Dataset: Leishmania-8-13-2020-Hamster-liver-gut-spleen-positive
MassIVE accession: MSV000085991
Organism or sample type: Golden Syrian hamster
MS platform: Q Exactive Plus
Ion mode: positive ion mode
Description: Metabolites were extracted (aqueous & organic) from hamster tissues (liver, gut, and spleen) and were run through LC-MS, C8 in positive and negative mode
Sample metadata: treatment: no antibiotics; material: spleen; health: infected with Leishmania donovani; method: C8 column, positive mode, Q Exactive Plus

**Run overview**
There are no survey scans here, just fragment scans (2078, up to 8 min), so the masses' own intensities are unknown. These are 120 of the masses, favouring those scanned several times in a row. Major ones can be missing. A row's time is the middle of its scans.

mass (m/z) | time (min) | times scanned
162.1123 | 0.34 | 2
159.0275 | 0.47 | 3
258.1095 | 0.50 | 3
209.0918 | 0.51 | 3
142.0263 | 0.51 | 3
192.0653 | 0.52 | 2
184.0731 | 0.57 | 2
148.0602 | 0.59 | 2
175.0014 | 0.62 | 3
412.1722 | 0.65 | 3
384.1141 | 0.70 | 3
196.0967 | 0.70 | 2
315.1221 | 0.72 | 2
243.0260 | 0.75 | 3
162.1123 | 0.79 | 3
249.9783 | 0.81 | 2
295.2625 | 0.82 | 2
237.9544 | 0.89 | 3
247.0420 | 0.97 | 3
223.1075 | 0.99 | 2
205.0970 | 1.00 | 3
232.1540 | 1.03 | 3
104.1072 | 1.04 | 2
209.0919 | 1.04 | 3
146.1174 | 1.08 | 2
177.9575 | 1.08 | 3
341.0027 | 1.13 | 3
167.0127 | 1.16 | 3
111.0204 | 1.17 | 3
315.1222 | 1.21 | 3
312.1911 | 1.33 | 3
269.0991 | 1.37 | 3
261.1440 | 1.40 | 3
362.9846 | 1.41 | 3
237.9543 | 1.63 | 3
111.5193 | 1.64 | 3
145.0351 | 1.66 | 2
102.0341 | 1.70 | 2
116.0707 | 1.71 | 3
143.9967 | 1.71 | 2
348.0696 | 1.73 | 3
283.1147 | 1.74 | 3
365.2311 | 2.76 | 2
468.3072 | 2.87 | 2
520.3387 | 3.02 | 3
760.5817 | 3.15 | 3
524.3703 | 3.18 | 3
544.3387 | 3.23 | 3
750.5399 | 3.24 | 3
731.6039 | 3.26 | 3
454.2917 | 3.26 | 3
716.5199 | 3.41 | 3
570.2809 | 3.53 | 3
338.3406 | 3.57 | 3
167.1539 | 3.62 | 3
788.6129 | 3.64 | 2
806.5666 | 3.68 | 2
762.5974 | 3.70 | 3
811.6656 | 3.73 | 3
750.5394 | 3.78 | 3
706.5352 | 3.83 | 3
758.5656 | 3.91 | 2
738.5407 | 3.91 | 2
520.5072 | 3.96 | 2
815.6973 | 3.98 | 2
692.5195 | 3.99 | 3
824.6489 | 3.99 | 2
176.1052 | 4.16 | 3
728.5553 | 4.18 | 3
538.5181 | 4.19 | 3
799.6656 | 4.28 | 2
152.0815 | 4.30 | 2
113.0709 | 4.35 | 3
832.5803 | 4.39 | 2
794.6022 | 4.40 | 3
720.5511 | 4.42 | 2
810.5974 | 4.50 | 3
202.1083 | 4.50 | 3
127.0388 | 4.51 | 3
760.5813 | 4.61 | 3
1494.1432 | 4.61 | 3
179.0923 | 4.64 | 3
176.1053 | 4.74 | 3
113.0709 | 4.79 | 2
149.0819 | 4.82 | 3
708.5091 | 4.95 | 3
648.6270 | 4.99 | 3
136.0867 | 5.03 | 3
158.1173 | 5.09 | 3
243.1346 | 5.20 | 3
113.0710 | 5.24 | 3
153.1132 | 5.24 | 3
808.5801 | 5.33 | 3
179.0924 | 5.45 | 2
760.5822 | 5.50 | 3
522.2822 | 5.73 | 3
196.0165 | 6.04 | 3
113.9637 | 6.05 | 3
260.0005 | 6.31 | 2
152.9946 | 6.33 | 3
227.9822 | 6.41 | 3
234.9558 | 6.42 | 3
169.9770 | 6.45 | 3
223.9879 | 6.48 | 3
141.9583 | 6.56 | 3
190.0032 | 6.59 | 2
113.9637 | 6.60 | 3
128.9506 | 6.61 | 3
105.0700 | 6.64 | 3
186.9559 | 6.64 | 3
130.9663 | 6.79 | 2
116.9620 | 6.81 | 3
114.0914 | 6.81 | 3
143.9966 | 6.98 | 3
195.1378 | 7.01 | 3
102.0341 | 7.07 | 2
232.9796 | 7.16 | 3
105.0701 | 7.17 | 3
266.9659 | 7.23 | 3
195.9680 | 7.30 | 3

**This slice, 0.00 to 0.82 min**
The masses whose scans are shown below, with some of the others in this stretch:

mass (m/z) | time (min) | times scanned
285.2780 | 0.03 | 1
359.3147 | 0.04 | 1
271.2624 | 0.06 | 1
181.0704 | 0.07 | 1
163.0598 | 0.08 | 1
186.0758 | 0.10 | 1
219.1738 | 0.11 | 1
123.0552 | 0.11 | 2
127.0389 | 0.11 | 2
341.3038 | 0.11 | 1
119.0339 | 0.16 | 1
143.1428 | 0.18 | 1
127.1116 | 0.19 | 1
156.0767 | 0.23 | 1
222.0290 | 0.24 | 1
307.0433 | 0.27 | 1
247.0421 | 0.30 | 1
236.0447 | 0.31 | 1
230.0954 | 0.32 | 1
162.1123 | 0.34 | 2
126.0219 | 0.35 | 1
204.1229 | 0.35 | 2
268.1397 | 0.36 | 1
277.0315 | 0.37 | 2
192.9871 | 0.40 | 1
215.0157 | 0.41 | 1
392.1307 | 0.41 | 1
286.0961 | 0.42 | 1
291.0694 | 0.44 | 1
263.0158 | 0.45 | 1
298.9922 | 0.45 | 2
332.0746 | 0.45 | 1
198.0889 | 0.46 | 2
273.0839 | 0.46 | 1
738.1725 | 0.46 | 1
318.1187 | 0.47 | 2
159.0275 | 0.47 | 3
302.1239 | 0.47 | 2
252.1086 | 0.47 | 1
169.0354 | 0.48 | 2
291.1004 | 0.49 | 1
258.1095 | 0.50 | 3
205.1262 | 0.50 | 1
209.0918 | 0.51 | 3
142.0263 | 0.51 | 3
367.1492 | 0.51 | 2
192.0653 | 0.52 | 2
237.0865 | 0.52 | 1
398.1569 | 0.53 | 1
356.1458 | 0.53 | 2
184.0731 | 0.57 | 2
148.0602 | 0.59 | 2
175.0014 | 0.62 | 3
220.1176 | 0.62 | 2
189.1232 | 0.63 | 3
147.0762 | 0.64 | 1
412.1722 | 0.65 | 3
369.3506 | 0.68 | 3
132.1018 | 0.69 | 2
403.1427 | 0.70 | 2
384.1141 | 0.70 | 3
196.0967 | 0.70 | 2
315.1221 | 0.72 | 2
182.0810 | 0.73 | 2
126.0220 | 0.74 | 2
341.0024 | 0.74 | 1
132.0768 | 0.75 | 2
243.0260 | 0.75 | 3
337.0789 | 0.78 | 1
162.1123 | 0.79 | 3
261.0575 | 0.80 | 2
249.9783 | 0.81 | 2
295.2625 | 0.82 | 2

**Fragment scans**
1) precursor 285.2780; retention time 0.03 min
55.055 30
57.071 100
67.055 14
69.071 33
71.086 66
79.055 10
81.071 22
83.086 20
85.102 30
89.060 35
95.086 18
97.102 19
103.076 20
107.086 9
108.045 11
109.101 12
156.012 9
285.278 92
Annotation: Assigned product ions: 71.086 C5H11+, 69.071 C5H9+, 57.071 C4H9+. Composition C18H37O2+; not identified further. Likely class: Fatty Acyls.

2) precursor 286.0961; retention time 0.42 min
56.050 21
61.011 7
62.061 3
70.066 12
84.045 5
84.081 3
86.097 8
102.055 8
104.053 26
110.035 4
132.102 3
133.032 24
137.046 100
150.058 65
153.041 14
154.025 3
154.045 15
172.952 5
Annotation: Small ions: 102.055 C4H8NO2+, 86.097 C5H12N+, 70.066 C4H8N+, 56.050 C3H6N+. Formula: undetermined. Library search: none.

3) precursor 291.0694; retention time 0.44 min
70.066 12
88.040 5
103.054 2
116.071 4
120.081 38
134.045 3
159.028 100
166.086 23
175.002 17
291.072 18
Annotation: Mass differences fit C5H8O4 to 159.028. Assigned product ions: 166.086 C9H12NO2+, 120.081 C8H10N+. Likely Inosine, O=c1nc[nH]c2c1ncn2C1OC(CO)C(O)C1O (C10H12N4O5, [M+Na]+). Likely class: Purine nucleosides.
Structure candidates for C10H12N4O5 [M+Na]+, most likely first: Inosine, O=c1nc[nH]c2c1ncn2C1OC(CO)C(O)C1O, p=82%; something else, p=18%

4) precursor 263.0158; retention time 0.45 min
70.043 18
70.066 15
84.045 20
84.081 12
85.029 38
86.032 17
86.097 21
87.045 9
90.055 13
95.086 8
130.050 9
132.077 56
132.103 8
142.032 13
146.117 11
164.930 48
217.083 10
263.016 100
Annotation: Likely inorganic or metal-containing ion. A better scan would help confirm this.

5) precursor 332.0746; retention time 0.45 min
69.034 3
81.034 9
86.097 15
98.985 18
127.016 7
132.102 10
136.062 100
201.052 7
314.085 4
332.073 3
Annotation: Fragments: 127.016 C2H8O4P+, 98.985 H4O4P+, 86.097 C5H12N+, 81.034 C5H5O+. Ion C10H15N5O6P+, likely [M+H]+ of C10H14N5O6P; structure open. Likely class: Purine nucleotides.

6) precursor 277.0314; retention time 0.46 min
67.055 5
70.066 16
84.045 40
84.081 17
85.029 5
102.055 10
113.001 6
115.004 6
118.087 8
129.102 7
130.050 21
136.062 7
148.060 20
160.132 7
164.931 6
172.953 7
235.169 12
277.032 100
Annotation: Likely inorganic or metal-containing ion. A better scan would help confirm this.

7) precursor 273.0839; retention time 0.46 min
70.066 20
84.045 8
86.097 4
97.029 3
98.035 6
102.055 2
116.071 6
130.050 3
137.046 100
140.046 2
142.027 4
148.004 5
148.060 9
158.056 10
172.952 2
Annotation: Tentative composition C12H14N2NaO4+. Another ion of the same compound would help confirm this.

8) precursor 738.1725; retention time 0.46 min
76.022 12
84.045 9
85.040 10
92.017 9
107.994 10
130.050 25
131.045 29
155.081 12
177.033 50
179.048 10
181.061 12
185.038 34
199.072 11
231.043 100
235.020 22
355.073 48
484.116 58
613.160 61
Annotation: Small ions: 130.050 C5H8NO3+, 85.040 C3H5N2O+, 84.045 C4H6NO+. Formula: undetermined. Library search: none.

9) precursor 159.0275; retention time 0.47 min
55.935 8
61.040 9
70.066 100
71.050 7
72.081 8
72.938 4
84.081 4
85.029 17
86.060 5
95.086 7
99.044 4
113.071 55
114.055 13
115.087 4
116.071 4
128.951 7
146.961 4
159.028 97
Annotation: Mass differences fit C2H2O3 to 85.029. Small ions: 85.029 C4H5O2+, 71.050 C4H7O+. Formula: undetermined. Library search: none.

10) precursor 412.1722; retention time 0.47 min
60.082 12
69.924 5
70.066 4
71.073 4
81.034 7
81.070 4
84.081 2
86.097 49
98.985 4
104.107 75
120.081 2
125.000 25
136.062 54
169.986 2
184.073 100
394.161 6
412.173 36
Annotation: Assigned ions: 184.073 C5H15NO4P+, 104.107 C5H14NO+. A weak lead: LPC 8:2;O2, C16H30NO9P, [M+H]+.

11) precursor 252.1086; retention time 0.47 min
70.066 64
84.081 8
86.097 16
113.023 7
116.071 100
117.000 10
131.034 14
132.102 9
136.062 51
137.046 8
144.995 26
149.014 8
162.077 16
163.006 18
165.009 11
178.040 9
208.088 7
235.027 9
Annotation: Tentative composition C10H14N5O3+. This spectrum alone may not be enough to confirm it.
Structure candidates for C10H13N5O3 [M+H]+, most likely first: Deoxyadenosine, Nc1ncnc2c1ncn2C1CC(O)C(CO)O1, p=14%; 5'-deoxyadenosine, CC1OC(n2cnc3c(N)ncnc32)C(O)C1O, p=7%; cordycepin, Nc1ncnc2c1ncn2C1OC(CO)CC1O, p=6%; something else, p=73%

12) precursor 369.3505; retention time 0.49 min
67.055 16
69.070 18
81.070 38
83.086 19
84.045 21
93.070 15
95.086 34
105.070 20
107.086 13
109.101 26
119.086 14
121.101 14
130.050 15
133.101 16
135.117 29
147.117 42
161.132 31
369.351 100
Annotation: Small ions: 161.132 C12H17+, 147.117 C11H15+, 135.117 C10H15+, 95.086 C7H11+, 81.070 C6H9+. Formula: undetermined. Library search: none.

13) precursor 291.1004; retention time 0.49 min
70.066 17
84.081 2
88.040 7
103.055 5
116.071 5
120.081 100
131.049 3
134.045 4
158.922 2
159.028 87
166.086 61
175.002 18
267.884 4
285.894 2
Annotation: Small ions: 120.081 C8H10N+, 116.071 C5H10NO2+, 88.040 C3H6NO2+, 70.066 C4H8N+. Formula: undetermined. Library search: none.

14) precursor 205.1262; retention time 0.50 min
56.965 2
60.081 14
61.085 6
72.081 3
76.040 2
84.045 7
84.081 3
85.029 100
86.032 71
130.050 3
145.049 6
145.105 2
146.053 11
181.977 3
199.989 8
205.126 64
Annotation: Mass differences fit C3H9N to 146.053. Composition C9H18NO4+; not identified further. Likely class: Carboxylic acids and derivatives. The selected precursor is its M+1 isotope peak.

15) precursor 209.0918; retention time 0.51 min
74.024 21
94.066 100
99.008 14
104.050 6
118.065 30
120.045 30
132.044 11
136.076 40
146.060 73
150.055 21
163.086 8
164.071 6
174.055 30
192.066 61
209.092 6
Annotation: Neutral losses: H3N (ammonia) to 192.066. Neutral formula C10H12N2O3 ([M+H]+); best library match Kynurenine, SMILES Nc1ccccc1C(=O)CC(N)C(=O)O. Belongs to Organooxygen compounds.

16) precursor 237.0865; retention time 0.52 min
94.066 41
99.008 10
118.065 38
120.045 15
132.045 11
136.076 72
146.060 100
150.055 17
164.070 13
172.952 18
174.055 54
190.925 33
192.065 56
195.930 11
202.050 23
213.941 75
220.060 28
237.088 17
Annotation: Mass differences fit NH3 to 220.060, H2O + NH3 to 202.050, CH3NO to 192.065. Assigned ions: 192.065 C10H10NO3+, 146.060 C9H8NO+, 136.076 C8H10NO+. Likely Formylkynurenine, NC(CC(=O)c1ccccc1NC=O)C(=O)O (C11H12N2O4, [M+H]+). Likely class: Organooxygen compounds.
Structure candidates for C11H12N2O4 [M+H]+, most likely first: Formylkynurenine, NC(CC(=O)c1ccccc1NC=O)C(=O)O, p=84%; 4-(2-aminophenyl)-2-formamido-4-oxobutanoic acid, Nc1ccccc1C(=O)CC(NC=O)C(=O)O, p=9%; something else, p=7%

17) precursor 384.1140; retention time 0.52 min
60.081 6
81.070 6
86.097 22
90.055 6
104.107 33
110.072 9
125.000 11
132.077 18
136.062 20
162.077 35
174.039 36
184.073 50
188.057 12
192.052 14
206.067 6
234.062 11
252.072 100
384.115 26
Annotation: Mass differences fit C5H8O4 to 252.072. Tentative formulas, best first: C14H18N5O8+ 0.85. If right, neutral C14H17N5O8, [M+H]+. Under C14H18N5O8+: fragment formulas: 136.062 C5H6N5+, 132.077 C4H10N3O2+, 110.072 C5H8N3+, 86.097 C5H12N+. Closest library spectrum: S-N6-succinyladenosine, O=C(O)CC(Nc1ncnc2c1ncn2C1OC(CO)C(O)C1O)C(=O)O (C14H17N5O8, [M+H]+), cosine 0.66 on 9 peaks; too weak to name it.

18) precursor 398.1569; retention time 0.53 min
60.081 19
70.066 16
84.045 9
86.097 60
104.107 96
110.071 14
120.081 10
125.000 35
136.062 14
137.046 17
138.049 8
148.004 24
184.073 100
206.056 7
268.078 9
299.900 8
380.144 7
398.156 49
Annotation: Small ions: 110.071 C5H8N3+, 104.107 C5H14NO+, 86.097 C5H12N+, 70.066 C4H8N+, 60.081 C3H10N+. Formula: undetermined. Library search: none.

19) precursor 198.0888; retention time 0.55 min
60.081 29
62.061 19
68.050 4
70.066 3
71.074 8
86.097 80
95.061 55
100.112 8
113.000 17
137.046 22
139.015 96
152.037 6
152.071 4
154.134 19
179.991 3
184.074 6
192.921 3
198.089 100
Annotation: Fragment formulas: 139.015 C3H8O4P+, 86.097 C5H12N+, 62.061 C2H8NO+, 60.081 C3H10N+. Composition C6H17NO4P+; not identified further.
Structure candidates for C6H16NO4P [M+H]+, most likely first: 2-[hydroxy(methoxy)phosphoryl]oxyethyl-trimethylazanium, COP(=O)([O-])OCC[N+](C)(C)C, p=17%; something else, p=83%

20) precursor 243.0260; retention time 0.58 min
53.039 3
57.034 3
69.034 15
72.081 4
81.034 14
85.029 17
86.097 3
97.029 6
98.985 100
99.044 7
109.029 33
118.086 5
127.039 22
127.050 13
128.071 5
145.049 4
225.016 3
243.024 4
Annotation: Assigned product ions: 127.039 C6H7O3+, 109.029 C6H5O2+, 98.985 H4O4P+, 85.029 C4H5O2+. Composition C6H12O8P+; not identified further. Likely class: Organooxygen compounds.

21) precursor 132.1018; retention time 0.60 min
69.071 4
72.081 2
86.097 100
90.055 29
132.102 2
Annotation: Assigned ions: 90.055 C3H8NO2+, 86.097 C5H12N+. Composition C6H14NO2+; not identified further. Likely class: Carboxylic acids and derivatives. Possibly formed in the source.

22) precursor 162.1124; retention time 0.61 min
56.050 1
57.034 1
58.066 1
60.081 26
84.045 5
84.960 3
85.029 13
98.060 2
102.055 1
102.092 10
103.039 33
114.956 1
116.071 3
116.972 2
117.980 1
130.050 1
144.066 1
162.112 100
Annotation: Assigned product ions: 116.071 C5H10NO2+, 103.039 C4H7O3+, 102.092 C5H12NO+, 85.029 C4H5O2+, 84.045 C4H6NO+, 60.081 C3H10N+. Composition C7H16NO3+; not identified further. Likely class: Organonitrogen compounds.

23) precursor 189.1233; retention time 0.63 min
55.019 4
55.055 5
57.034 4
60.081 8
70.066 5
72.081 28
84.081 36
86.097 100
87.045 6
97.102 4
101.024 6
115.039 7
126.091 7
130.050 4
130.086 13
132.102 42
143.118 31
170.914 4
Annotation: Peaks explained: 143.118 C7H15N2O+, 132.102 C6H14NO2+, 130.086 C6H12NO2+, 86.097 C5H12N+, 84.081 C5H10N+, 72.081 C4H10N+. C8H16N2O3, [M+H]+: Gly-Ile or an isomer (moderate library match). CCC(C)C(NC(=O)CN)C(=O)O. Compound class: Organic acids and derivatives > Carboxylic acids and derivatives.

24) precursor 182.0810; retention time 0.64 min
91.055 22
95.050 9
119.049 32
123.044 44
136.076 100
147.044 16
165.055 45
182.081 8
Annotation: Assigned ions: 165.055 C9H9O3+, 136.076 C8H10NO+. Composition C9H12NO3+; not identified further. Likely class: Carboxylic acids and derivatives.

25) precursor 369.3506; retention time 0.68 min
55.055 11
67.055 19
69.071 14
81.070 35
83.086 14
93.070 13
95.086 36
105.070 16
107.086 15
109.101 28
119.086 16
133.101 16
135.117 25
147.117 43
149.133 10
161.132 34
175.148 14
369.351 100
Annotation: Peaks explained: 161.132 C12H17+, 147.117 C11H15+, 95.086 C7H11+, 81.070 C6H9+. Precursor ion composition C27H45+; no structure assigned.

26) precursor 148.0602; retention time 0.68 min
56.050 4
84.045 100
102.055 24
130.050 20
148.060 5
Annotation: Losses: H2O (water) to 130.050, CH2O2 (formic acid (or H2O + CO)) to 102.055. glutamic acid, C5H9NO4, [M+H]+, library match (level 2). SMILES NC(CCC(=O)O)C(=O)O. Compound class: Carboxylic acids and derivatives.

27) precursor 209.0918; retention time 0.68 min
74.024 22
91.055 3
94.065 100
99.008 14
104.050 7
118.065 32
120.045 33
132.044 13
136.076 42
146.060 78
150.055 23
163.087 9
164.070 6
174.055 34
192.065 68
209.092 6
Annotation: Neutral losses: H3N (ammonia) to 192.065. Putatively Kynurenine (C10H12N2O3, [M+H]+): Nc1ccccc1C(=O)CC(N)C(=O)O. Compound class: Organooxygen compounds.

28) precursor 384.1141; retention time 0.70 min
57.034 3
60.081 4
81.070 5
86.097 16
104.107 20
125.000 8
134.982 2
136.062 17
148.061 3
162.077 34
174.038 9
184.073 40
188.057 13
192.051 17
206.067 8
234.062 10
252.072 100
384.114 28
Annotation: [M+H]+ of C14H17N5O8. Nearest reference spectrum S-N6-succinyladenosine, O=C(O)CC(Nc1ncnc2c1ncn2C1OC(CO)C(O)C1O)C(=O)O; the fit is partial, so an isomer is as likely. Compound class: Nucleosides, nucleotides, and analogues / Purine nucleosides.

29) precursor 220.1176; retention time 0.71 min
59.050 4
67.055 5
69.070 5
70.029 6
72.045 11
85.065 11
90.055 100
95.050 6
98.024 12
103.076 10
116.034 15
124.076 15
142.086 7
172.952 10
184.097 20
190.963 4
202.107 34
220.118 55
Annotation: Losses: H2O (water) to 202.107, H4O2 (two waters) to 184.097. Level 2: pantothenic acid | C9H17NO5 | [M+H]+ | CC(C)(CO)C(O)C(=O)NCCC(=O)O. Belongs to Organic oxygen compounds / Organooxygen compounds.

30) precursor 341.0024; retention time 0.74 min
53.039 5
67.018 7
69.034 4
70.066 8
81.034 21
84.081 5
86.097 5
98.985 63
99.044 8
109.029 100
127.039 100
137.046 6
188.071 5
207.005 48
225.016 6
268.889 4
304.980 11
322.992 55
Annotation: Peaks explained: 127.039 C6H7O3+, 109.029 C6H5O2+. Ion C6H15O12P2+, likely [M+H]+ of C6H14O12P2; structure open. Likely class: Organooxygen compounds.
Structure candidates for C6H14O12P2 [M+H]+, most likely first: 1,6-di-O-phosphono-fructose, O=C(COP(=O)(O)O)C(O)C(O)C(O)COP(=O)(O)O, p=16%; Fosfructose, O=P(O)(O)OCC1OC(O)(COP(=O)(O)O)C(O)C1O, p=14%; 1D-Myo-inositol 1,3-bisphosphate, O=P(O)(O)OC1C(O)C(O)C(O)C(OP(=O)(O)O)C1O, p=9%; Glucose-1,6-diphosphate, O=P(O)(O)OCC1OC(OP(=O)(O)O)C(O)C(O)C1O, p=7%; O=P(O)(O)OCC1OC(O)C(OP(=O)(O)O)C(O)C1O (in silico), p=4%; something else, p=50%

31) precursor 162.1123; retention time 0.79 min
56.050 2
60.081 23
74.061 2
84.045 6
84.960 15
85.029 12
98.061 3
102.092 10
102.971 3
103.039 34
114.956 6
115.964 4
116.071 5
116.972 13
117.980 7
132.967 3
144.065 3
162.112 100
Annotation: Fragments: 116.071 C5H10NO2+, 103.039 C4H7O3+, 102.092 C5H12NO+, 85.029 C4H5O2+, 84.045 C4H6NO+, 60.081 C3H10N+. Composition C7H16NO3+; not identified further.

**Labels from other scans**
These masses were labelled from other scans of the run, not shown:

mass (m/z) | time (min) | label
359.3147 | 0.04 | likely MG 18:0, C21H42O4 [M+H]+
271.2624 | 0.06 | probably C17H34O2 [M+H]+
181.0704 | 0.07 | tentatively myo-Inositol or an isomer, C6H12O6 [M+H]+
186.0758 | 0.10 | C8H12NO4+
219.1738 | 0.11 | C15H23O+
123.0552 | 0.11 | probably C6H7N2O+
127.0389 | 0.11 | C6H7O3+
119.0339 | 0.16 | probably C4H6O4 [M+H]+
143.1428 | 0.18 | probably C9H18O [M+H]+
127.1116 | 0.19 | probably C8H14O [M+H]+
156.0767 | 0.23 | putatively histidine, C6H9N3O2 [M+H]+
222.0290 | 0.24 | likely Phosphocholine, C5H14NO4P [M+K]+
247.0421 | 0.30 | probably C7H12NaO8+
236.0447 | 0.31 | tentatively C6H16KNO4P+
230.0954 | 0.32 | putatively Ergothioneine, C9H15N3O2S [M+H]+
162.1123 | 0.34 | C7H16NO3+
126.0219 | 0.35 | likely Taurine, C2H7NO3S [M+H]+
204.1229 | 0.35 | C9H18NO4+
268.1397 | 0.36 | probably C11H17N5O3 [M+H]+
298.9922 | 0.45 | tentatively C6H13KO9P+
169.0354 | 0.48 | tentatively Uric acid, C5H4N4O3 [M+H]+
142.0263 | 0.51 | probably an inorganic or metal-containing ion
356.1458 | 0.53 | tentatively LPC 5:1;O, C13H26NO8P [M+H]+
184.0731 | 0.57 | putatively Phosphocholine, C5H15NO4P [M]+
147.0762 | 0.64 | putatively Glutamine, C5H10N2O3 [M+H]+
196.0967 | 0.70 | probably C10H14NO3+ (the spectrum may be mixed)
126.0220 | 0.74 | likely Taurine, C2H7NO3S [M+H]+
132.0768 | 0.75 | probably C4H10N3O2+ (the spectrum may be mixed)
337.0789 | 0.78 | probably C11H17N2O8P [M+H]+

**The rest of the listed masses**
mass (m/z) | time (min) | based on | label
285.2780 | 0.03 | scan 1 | C18H37O2+
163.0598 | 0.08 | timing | probably [M+H-H2O]+ of the molecule that gives 181.0704 (tentatively myo-Inositol or an isomer)
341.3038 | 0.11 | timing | probably [M+H-H2O]+ of the molecule that gives 359.3147 (likely MG 18:0)
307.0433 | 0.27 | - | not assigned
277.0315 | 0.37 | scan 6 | probably an inorganic or metal-containing ion
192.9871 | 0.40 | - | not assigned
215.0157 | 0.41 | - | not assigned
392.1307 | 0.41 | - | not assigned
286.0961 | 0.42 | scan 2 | not assigned
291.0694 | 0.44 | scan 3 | likely Inosine, C10H12N4O5 [M+Na]+
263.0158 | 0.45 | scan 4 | probably an inorganic or metal-containing ion
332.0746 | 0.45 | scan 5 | probably C10H14N5O6P [M+H]+
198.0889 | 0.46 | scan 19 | C6H17NO4P+
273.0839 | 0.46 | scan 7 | tentatively C12H14N2NaO4+
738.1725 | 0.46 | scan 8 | not assigned
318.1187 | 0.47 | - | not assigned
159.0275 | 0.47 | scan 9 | not assigned
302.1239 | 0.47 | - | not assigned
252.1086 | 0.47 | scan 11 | tentatively C10H14N5O3+
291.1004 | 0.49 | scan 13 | not assigned
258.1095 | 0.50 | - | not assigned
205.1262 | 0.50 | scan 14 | perhaps an isotope peak of C9H18NO4+
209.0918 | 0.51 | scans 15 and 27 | putatively Kynurenine, C10H12N2O3 [M+H]+
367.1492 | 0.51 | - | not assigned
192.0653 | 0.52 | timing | probably [M+H-NH3]+ of the molecule that gives 209.0918 (putatively Kynurenine)
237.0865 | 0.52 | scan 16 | likely Formylkynurenine, C11H12N2O4 [M+H]+
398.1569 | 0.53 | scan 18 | not assigned
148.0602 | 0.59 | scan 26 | putatively glutamic acid, C5H9NO4 [M+H]+
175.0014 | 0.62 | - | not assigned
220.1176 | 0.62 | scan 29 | putatively pantothenic acid, C9H17NO5 [M+H]+
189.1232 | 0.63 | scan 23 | tentatively Gly-Ile or an isomer, C8H16N2O3 [M+H]+
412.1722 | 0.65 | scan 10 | tentatively LPC 8:2;O2, C16H30NO9P [M+H]+
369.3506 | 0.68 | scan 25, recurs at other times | C27H45+ (perhaps background, or a peak's tail)
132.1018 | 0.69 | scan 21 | C6H14NO2+
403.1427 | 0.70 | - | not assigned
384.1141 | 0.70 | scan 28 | tentatively S-N6-succinyladenosine or an isomer, C14H17N5O8 [M+H]+
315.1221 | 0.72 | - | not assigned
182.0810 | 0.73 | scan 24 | C9H12NO3+
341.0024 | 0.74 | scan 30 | probably C6H14O12P2 [M+H]+
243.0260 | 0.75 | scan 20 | C6H12O8P+
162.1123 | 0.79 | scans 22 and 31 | C7H16NO3+
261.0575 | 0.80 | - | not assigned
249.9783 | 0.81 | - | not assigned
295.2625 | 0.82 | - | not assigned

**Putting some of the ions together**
- At 0.04 min, 2 masses probably come from one molecule, likely MG 18:0 (C21H42O4): 359.3147 [M+H]+ and 341.3038 [M+H-H2O]+.
- At 0.07 min, 2 masses probably come from one molecule, tentatively myo-Inositol or an isomer (C6H12O6): 181.0704 [M+H]+ and 163.0598 [M+H-H2O]+.
- At 0.51 min, 2 masses probably come from one molecule, putatively Kynurenine (C10H12N2O3): 209.0918 [M+H]+ and 192.0653 [M+H-NH3]+.